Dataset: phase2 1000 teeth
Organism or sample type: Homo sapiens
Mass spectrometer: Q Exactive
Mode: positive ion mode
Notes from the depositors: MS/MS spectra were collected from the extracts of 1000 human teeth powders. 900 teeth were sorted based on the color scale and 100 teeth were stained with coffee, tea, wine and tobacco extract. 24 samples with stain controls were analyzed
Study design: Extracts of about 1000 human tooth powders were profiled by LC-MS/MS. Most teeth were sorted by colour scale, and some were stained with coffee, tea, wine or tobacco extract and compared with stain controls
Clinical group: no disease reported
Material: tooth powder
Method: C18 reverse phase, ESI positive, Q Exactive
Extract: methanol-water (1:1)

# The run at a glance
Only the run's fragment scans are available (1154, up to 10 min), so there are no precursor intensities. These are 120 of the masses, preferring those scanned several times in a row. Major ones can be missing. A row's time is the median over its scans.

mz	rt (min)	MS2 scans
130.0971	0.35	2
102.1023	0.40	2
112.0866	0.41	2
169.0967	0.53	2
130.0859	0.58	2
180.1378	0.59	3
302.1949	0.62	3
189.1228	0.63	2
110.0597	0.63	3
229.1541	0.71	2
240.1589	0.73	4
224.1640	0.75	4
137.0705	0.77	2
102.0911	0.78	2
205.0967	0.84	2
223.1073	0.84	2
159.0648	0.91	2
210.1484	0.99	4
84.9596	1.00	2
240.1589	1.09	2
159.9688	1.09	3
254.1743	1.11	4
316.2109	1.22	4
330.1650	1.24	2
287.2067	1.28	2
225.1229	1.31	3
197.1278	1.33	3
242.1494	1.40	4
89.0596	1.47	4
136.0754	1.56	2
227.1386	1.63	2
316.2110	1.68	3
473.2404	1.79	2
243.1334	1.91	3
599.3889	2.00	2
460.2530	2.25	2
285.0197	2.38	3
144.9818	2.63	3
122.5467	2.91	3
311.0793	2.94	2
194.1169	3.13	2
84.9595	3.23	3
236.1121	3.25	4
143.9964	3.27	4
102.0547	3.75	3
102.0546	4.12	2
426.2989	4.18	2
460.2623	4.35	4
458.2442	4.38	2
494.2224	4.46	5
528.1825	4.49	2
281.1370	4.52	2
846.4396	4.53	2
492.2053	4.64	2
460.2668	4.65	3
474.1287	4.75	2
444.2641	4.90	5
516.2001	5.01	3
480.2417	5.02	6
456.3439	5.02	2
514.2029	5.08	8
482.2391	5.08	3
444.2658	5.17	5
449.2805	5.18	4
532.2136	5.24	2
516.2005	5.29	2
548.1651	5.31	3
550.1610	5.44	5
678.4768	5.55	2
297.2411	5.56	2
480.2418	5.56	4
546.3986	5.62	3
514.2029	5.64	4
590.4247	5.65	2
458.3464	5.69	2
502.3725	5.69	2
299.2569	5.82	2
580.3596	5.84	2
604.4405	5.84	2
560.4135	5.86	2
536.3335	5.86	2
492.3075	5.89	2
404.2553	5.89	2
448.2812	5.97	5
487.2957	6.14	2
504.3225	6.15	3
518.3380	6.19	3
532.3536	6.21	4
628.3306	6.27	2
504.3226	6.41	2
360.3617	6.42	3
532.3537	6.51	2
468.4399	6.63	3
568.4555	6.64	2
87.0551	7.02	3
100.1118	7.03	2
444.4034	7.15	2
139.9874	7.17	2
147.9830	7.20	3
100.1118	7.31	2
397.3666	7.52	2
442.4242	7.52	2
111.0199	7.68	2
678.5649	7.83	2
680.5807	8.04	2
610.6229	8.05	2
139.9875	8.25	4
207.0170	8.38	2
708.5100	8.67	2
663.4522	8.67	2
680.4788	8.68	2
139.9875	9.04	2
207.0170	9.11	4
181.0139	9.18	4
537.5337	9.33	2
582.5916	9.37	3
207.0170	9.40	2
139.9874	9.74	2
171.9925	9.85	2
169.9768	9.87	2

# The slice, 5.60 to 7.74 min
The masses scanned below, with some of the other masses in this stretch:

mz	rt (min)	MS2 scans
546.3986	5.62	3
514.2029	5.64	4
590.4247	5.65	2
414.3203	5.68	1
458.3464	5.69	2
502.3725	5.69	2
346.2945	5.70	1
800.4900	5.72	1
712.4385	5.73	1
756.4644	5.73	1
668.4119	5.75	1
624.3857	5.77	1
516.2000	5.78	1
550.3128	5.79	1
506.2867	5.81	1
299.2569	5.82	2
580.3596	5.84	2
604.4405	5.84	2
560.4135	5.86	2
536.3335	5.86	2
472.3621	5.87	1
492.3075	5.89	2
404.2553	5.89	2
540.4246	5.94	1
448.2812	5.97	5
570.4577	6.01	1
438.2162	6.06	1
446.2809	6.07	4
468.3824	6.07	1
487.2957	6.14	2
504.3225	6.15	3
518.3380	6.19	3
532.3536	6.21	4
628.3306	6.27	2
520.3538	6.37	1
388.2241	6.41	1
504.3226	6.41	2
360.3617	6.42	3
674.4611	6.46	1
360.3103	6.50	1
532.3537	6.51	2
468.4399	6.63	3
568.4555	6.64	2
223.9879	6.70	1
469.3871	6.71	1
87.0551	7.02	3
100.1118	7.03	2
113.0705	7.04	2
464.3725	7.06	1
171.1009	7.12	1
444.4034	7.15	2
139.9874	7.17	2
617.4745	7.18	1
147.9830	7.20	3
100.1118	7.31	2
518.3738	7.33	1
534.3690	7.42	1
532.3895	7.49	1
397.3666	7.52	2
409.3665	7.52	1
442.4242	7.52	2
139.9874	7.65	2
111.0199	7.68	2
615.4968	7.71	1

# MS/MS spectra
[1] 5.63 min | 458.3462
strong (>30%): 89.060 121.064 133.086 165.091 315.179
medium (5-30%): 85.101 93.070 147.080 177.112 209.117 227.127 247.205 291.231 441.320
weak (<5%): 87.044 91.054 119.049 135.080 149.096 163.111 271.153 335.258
Losses from the precursor: NH3 to 441.320. C25H48NO6+; most likely C25H44O6 as [M+NH4]+. No structure assigned. Likely class: Benzene and substituted derivatives.
Chance of each structure for C25H44O6 [M+NH4]+: CCCCCCC(C)(C)c1ccc(OCCOCCOCCOCCOCCO)cc1: 0.28; CCCCCCCCCc1ccc(OCCOCCOCCOCCOCCO)cc1: 0.14; other: 0.58

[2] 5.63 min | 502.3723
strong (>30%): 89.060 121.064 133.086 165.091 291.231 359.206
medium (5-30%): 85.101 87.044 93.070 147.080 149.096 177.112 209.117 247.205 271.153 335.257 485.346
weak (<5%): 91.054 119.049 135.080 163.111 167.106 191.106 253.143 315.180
Losses from the precursor: NH3 to 485.346. C27H52NO7+; most likely C27H48O7 as [M+NH4]+. No structure assigned. Likely class: Benzene and substituted derivatives.
Chance of each structure for C27H48O7 [M+NH4]+: CCCCCCC(C)(C)c1ccc(OCCOCCOCCOCCOCCOCCO)cc1: 0.21; CCCCCCCCCc1ccc(OCCOCCOCCOCCOCCOCCO)cc1: 0.14; other: 0.65

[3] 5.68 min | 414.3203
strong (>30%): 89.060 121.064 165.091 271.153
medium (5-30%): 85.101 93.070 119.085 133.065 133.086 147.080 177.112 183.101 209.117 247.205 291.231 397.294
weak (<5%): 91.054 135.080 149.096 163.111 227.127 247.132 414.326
Losses from the precursor: NH3 to 397.294. C23H44NO5+; most likely C23H40O5 as [M+NH4]+. No structure assigned.

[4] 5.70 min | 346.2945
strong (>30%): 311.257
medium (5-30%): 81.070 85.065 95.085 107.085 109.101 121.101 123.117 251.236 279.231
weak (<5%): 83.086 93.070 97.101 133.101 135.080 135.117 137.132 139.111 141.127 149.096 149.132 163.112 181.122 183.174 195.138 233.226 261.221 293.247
C19H40NO4+; most likely C19H36O4 as [M+NH4]+. No structure assigned.

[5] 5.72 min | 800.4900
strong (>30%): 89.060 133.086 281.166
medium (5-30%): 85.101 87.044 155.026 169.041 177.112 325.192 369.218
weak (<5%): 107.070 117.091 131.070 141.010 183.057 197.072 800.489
Small ions: 89.060 C4H9O2+, 87.044 C4H7O2+, 85.101 C6H13+. Often a marker: 89.060 (polyethylene glycol unit); isomers are possible. Formula: undetermined. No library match.

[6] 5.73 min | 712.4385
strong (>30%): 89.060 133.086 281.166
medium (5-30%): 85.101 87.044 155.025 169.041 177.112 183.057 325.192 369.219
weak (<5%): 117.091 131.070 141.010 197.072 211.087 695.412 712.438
Small ions: 89.060 C4H9O2+, 87.044 C4H7O2+, 85.101 C6H13+. Often a marker: 89.060 (polyethylene glycol unit); isomers are possible. Ranked ion formulas (unconfirmed): C34H67NO12P+, score 0.65. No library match.

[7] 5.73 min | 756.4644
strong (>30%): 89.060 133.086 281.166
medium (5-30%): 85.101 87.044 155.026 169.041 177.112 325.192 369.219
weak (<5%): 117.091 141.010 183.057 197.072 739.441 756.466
Small ions: 89.060 C4H9O2+, 87.044 C4H7O2+, 85.101 C6H13+. Often a marker: 89.060 (polyethylene glycol unit); isomers are possible. Ranked ion formulas (unconfirmed): C36H71NO13P+, score 0.14. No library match.

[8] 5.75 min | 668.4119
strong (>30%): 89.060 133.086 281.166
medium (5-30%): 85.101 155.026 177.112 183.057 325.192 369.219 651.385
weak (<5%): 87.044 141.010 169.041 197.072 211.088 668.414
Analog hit: Nonoxynol-9 | CCCCCCCCCc1ccc(OCCOCCOCCOCCOCCOCCOCCOCCOCCO)cc1 | [M+NH4]+ | delta +33.9610 | +Cl -H. (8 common, 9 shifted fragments) That gives C33H59ClO10 ([M+NH4]+). The formula is firmer than the structure.

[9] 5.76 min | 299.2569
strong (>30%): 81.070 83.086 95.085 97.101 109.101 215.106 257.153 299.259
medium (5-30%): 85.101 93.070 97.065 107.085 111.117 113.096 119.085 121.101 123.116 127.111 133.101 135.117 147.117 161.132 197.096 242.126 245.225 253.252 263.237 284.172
Losses from the precursor: 2 H2O to 263.237, CH2O2 to 253.252, 3 H2O to 245.225. C18H35O3+; most likely C18H34O3 as [M+H]+. No structure assigned.
Chance of each structure for C18H34O3 [M+H]+: FA 18:1+1O, CCCCCCCCC1OC1CCCCCCCC(=O)O: 0.30; 10-Oxooctadecanoic acid, CCCCCCCCC(=O)CCCCCCCCC(=O)O: 0.05; 12-Oxooctadecanoic acid, CCCCCCC(=O)CCCCCCCCCCC(=O)O: 0.04; other: 0.61

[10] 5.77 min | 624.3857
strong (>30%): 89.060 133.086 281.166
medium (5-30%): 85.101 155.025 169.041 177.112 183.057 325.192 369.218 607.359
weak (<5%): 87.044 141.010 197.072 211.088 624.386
Small ions: 89.060 C4H9O2+, 85.101 C6H13+. Often a marker: 89.060 (polyethylene glycol unit); isomers are possible. Ranked ion formulas (unconfirmed): C30H59NO10P+, score 0.85. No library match.

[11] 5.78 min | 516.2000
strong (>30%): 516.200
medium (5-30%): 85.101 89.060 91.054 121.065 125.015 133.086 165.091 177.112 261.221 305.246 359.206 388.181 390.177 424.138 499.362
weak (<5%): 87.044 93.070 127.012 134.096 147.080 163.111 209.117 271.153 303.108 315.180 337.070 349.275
Small ions: 93.070 C7H9+, 91.054 C7H7+, 89.060 C4H9O2+, 87.044 C4H7O2+, 85.101 C6H13+. Often a marker: 91.054 (benzyl or tropylium), 89.060 (polyethylene glycol unit); isomers are possible. Formula: undetermined. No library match.

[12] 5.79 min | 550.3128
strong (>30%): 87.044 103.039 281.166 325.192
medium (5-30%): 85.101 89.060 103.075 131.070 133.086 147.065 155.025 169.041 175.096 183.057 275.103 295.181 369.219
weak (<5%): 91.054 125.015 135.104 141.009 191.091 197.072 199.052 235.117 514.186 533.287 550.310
Small ions: 103.039 C4H7O3+, 89.060 C4H9O2+, 87.044 C4H7O2+, 85.101 C6H13+. Ranked ion formulas (unconfirmed): C26H49NO9P+, score 0.85. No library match.

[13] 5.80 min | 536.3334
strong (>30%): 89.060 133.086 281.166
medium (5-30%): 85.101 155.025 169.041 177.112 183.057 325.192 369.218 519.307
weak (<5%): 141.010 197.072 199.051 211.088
Losses from the precursor: NH3 to 519.307. Small ions: 89.060 C4H9O2+, 85.101 C6H13+. Often a marker: 89.060 (polyethylene glycol unit); isomers are possible. Formula: undetermined. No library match.

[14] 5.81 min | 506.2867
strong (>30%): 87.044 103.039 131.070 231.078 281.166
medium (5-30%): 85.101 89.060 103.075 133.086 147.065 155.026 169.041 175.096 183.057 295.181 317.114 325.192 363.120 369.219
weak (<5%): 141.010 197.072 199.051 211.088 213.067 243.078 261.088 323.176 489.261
Small ions: 131.070 C6H11O3+, 103.039 C4H7O3+, 89.060 C4H9O2+, 87.044 C4H7O2+, 85.101 C6H13+. Often a marker: 89.060 (polyethylene glycol unit); isomers are possible. Ranked ion formulas (unconfirmed): C24H45NO8P+, score 0.40. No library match.

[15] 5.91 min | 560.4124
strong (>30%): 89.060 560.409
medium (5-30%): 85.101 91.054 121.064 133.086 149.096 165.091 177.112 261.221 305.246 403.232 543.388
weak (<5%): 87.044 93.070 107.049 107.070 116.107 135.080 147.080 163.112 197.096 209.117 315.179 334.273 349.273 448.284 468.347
Losses from the precursor: NH3 to 543.388. Small ions: 149.096 C10H13O+, 91.054 C7H7+, 89.060 C4H9O2+, 87.044 C4H7O2+, 85.101 C6H13+. Often a marker: 91.054 (benzyl or tropylium), 89.060 (polyethylene glycol unit); isomers are possible. Ranked ion formulas (unconfirmed): C30H58NO8+, score 0.64. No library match.

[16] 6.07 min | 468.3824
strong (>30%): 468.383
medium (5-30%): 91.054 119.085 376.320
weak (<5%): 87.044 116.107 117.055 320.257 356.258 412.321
Ion formula C31H50NO2+; adduct and structure open.
Chance of each structure: CC(CCCNCc1ccccc1)C1CCC2C3CC(O)C4CC(O)CCC4(C)C3CCC12C as [M+H]+: 0.09; CCCCCC(C)(C)CC(C)(C)c1ccc(OCCOCC[N+](C)(C)Cc2ccccc2)cc1 as [M]+: 0.04; other: 0.87

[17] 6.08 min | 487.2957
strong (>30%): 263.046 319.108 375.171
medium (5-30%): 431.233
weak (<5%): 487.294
Losses from the precursor: C4H8 to 431.233. Tentatively CC(C)(C)c1cc2c(c(C(C)(C)C)c1)OP(=O)(O)Oc1c(cc(C(C)(C)C)cc1C(C)(C)C)C2 (C29H43O4P, [M+H]+). Likely class: Organic phosphoric acids and derivatives.
Chance of each structure for C29H43O4P [M+H]+: CC(C)(C)c1cc2c(c(C(C)(C)C)c1)OP(=O)(O)Oc1c(cc(C(C)(C)C)cc1C(C)(C)C)C2: 0.54; CC(C)(C)c1ccc2c(C(C)(C)C)c1Cc1c(C(C)(C)C)ccc(c1C(C)(C)C)OP(=O)(O)O2: 0.04; COP1(=O)Oc2c(cc(C(C)(C)C)cc2C(C)(C)C)-c2cc(C(C)(C)C)cc(C(C)(C)C)c2O1: 0.04; CC(C)(C)c1cc2c(c(C(C)(C)C)c1)Cc1c(cc(C(C)(C)C)cc1C(C)(C)C)OP(=O)(O)O2: 0.04; other: 0.34

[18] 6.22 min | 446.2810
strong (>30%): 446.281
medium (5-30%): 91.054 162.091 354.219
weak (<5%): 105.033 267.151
Ion formula probably C27H41ClNO2+. Likely class: Benzene and substituted derivatives.
Chance of each structure for C27H41ClNO2 [M]+: Strepthonium A, CC(C)(C)CC(C)(C)c1ccc(OCCOCC[N+](C)(C)Cc2ccccc2)c(Cl)c1: 0.35; other: 0.65

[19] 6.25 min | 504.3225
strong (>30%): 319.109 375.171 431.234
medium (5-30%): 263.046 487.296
Comes out with scan 17, and together they fit one molecule, C29H43O4P, as [M+H]+ there and [M+NH4]+ here. Losses from the precursor: NH3 to 487.296. Tentatively CC(C)(C)c1cc2c(c(C(C)(C)C)c1)OP(=O)(O)Oc1c(cc(C(C)(C)C)cc1C(C)(C)C)C2 (C29H43O4P, [M+NH4]+).
Chance of each structure for C29H43O4P [M+NH4]+: CC(C)(C)c1cc2c(c(C(C)(C)C)c1)OP(=O)(O)Oc1c(cc(C(C)(C)C)cc1C(C)(C)C)C2: 0.63; other: 0.37

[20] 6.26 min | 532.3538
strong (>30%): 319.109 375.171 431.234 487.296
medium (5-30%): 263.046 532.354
Losses from the precursor: C2H7N to 487.296. Ranked ion formulas (unconfirmed): C31H51NO4P+, score 0.35. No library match.

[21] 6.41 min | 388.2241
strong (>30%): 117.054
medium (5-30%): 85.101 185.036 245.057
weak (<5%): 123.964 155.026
Small ions: 117.054 C5H9O3+, 85.101 C6H13+. Ranked ion formulas (unconfirmed): C19H35NO5P+, score 0.12. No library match.

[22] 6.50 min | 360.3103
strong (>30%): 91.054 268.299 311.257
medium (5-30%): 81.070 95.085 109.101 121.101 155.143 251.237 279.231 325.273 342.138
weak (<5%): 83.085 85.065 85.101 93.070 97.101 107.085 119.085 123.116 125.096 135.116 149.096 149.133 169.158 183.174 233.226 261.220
Ion formula probably C20H42NO4+.

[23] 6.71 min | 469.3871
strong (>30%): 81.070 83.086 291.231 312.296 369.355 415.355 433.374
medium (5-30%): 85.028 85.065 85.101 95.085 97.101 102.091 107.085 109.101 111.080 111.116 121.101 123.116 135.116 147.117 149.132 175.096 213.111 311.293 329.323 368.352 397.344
Losses from the precursor: 3 H2O to 415.355. C28H53O5+; most likely C28H52O5 as [M+H]+. No structure assigned.

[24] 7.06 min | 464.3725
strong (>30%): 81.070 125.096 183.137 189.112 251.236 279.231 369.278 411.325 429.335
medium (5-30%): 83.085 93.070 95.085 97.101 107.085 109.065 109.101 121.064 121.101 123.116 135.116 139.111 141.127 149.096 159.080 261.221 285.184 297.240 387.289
Ion formula C28H50NO4+; adduct and structure open.

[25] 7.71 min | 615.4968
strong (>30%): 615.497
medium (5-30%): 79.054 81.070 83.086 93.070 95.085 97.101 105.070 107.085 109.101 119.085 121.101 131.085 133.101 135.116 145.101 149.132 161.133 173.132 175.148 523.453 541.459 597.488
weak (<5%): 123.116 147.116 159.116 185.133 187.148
Ion formula C39H67O5+; adduct and structure open. Likely class: Glycerolipids.

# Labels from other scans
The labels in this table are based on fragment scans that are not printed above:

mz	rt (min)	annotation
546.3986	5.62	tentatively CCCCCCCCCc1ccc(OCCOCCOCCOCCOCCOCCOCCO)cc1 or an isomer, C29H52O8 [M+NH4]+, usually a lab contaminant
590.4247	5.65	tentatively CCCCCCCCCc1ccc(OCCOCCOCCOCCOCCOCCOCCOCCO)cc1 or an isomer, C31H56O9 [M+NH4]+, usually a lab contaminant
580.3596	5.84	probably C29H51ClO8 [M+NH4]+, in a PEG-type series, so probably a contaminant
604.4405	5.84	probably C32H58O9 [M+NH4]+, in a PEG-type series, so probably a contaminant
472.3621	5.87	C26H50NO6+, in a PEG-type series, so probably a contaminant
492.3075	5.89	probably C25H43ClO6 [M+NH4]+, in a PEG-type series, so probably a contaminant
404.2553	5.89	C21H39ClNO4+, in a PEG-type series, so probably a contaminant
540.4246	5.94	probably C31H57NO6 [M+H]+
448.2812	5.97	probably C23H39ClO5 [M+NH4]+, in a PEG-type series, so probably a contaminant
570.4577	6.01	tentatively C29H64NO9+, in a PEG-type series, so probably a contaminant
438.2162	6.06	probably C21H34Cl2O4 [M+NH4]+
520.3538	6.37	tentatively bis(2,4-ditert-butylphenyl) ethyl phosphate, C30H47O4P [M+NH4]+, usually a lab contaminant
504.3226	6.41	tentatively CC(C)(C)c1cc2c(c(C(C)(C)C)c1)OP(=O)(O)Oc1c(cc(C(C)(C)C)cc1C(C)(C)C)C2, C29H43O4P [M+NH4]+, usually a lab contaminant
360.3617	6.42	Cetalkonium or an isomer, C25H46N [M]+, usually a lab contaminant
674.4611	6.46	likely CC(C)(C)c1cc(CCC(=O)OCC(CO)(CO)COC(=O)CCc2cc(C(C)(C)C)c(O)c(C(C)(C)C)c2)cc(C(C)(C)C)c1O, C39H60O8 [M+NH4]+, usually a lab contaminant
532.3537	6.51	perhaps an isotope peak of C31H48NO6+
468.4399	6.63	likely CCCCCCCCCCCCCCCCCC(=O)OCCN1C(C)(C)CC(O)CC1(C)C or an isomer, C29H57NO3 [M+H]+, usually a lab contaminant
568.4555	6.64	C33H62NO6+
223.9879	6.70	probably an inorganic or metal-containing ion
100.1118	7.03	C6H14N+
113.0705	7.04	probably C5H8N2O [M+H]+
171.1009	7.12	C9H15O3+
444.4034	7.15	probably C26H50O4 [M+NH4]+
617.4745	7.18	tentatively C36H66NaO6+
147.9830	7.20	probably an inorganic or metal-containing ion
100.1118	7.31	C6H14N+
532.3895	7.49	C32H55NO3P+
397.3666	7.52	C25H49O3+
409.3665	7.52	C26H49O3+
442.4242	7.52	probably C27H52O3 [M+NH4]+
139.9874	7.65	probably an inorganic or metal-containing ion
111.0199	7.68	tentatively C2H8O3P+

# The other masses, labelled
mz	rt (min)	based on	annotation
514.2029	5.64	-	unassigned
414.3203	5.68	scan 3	probably C23H40O5 [M+NH4]+, in a PEG-type series, so probably a contaminant
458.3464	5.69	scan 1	probably C25H44O6 [M+NH4]+, in a PEG-type series, so probably a contaminant
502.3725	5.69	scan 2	probably C27H48O7 [M+NH4]+, in a PEG-type series, so probably a contaminant
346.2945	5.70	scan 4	probably C19H36O4 [M+NH4]+
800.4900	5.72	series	probably an ethoxylated polymer, one of a series with steps of C2H4O
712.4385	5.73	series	probably an ethoxylated polymer, one of a series with steps of C2H4O
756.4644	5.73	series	probably an ethoxylated polymer, one of a series with steps of C2H4O
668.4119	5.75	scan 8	probably C33H59ClO10 [M+NH4]+, in a PEG-type series, so probably a contaminant
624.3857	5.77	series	probably an ethoxylated polymer, one of a series with steps of C2H4O
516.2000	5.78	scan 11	unassigned
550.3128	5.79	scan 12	unassigned
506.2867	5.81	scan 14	unassigned
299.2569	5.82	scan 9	probably C18H34O3 [M+H]+
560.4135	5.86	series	probably an ethoxylated polymer, one of a series with steps of C2H4O
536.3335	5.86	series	probably an ethoxylated polymer, one of a series with steps of C2H4O
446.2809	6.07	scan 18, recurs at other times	tentatively C27H41ClNO2+ (perhaps background, or a peak's tail)
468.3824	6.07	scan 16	C31H50NO2+
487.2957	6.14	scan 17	tentatively CC(C)(C)c1cc2c(c(C(C)(C)C)c1)OP(=O)(O)Oc1c(cc(C(C)(C)C)cc1C(C)(C)C)C2, C29H43O4P [M+H]+, usually a lab contaminant
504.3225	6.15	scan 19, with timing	probably [M+NH4]+ of the molecule that gives 487.2957 (C29H43O4P), usually a lab contaminant
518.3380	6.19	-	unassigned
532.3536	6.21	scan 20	unassigned
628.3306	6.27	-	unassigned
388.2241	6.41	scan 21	unassigned
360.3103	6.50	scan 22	tentatively C20H42NO4+
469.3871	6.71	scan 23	probably C28H52O5 [M+H]+
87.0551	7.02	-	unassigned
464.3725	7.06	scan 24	C28H50NO4+
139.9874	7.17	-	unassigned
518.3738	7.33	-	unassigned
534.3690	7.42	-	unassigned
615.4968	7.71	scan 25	C39H67O5+

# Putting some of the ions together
- At 6.14 min, 2 masses probably come from one molecule, tentatively CC(C)(C)c1cc2c(c(C(C)(C)C)c1)OP(=O)(O)Oc1c(cc(C(C)(C)C)cc1C(C)(C)C)C2 (C29H43O4P), usually a lab contaminant: 487.2957 [M+H]+ and 504.3225 [M+NH4]+.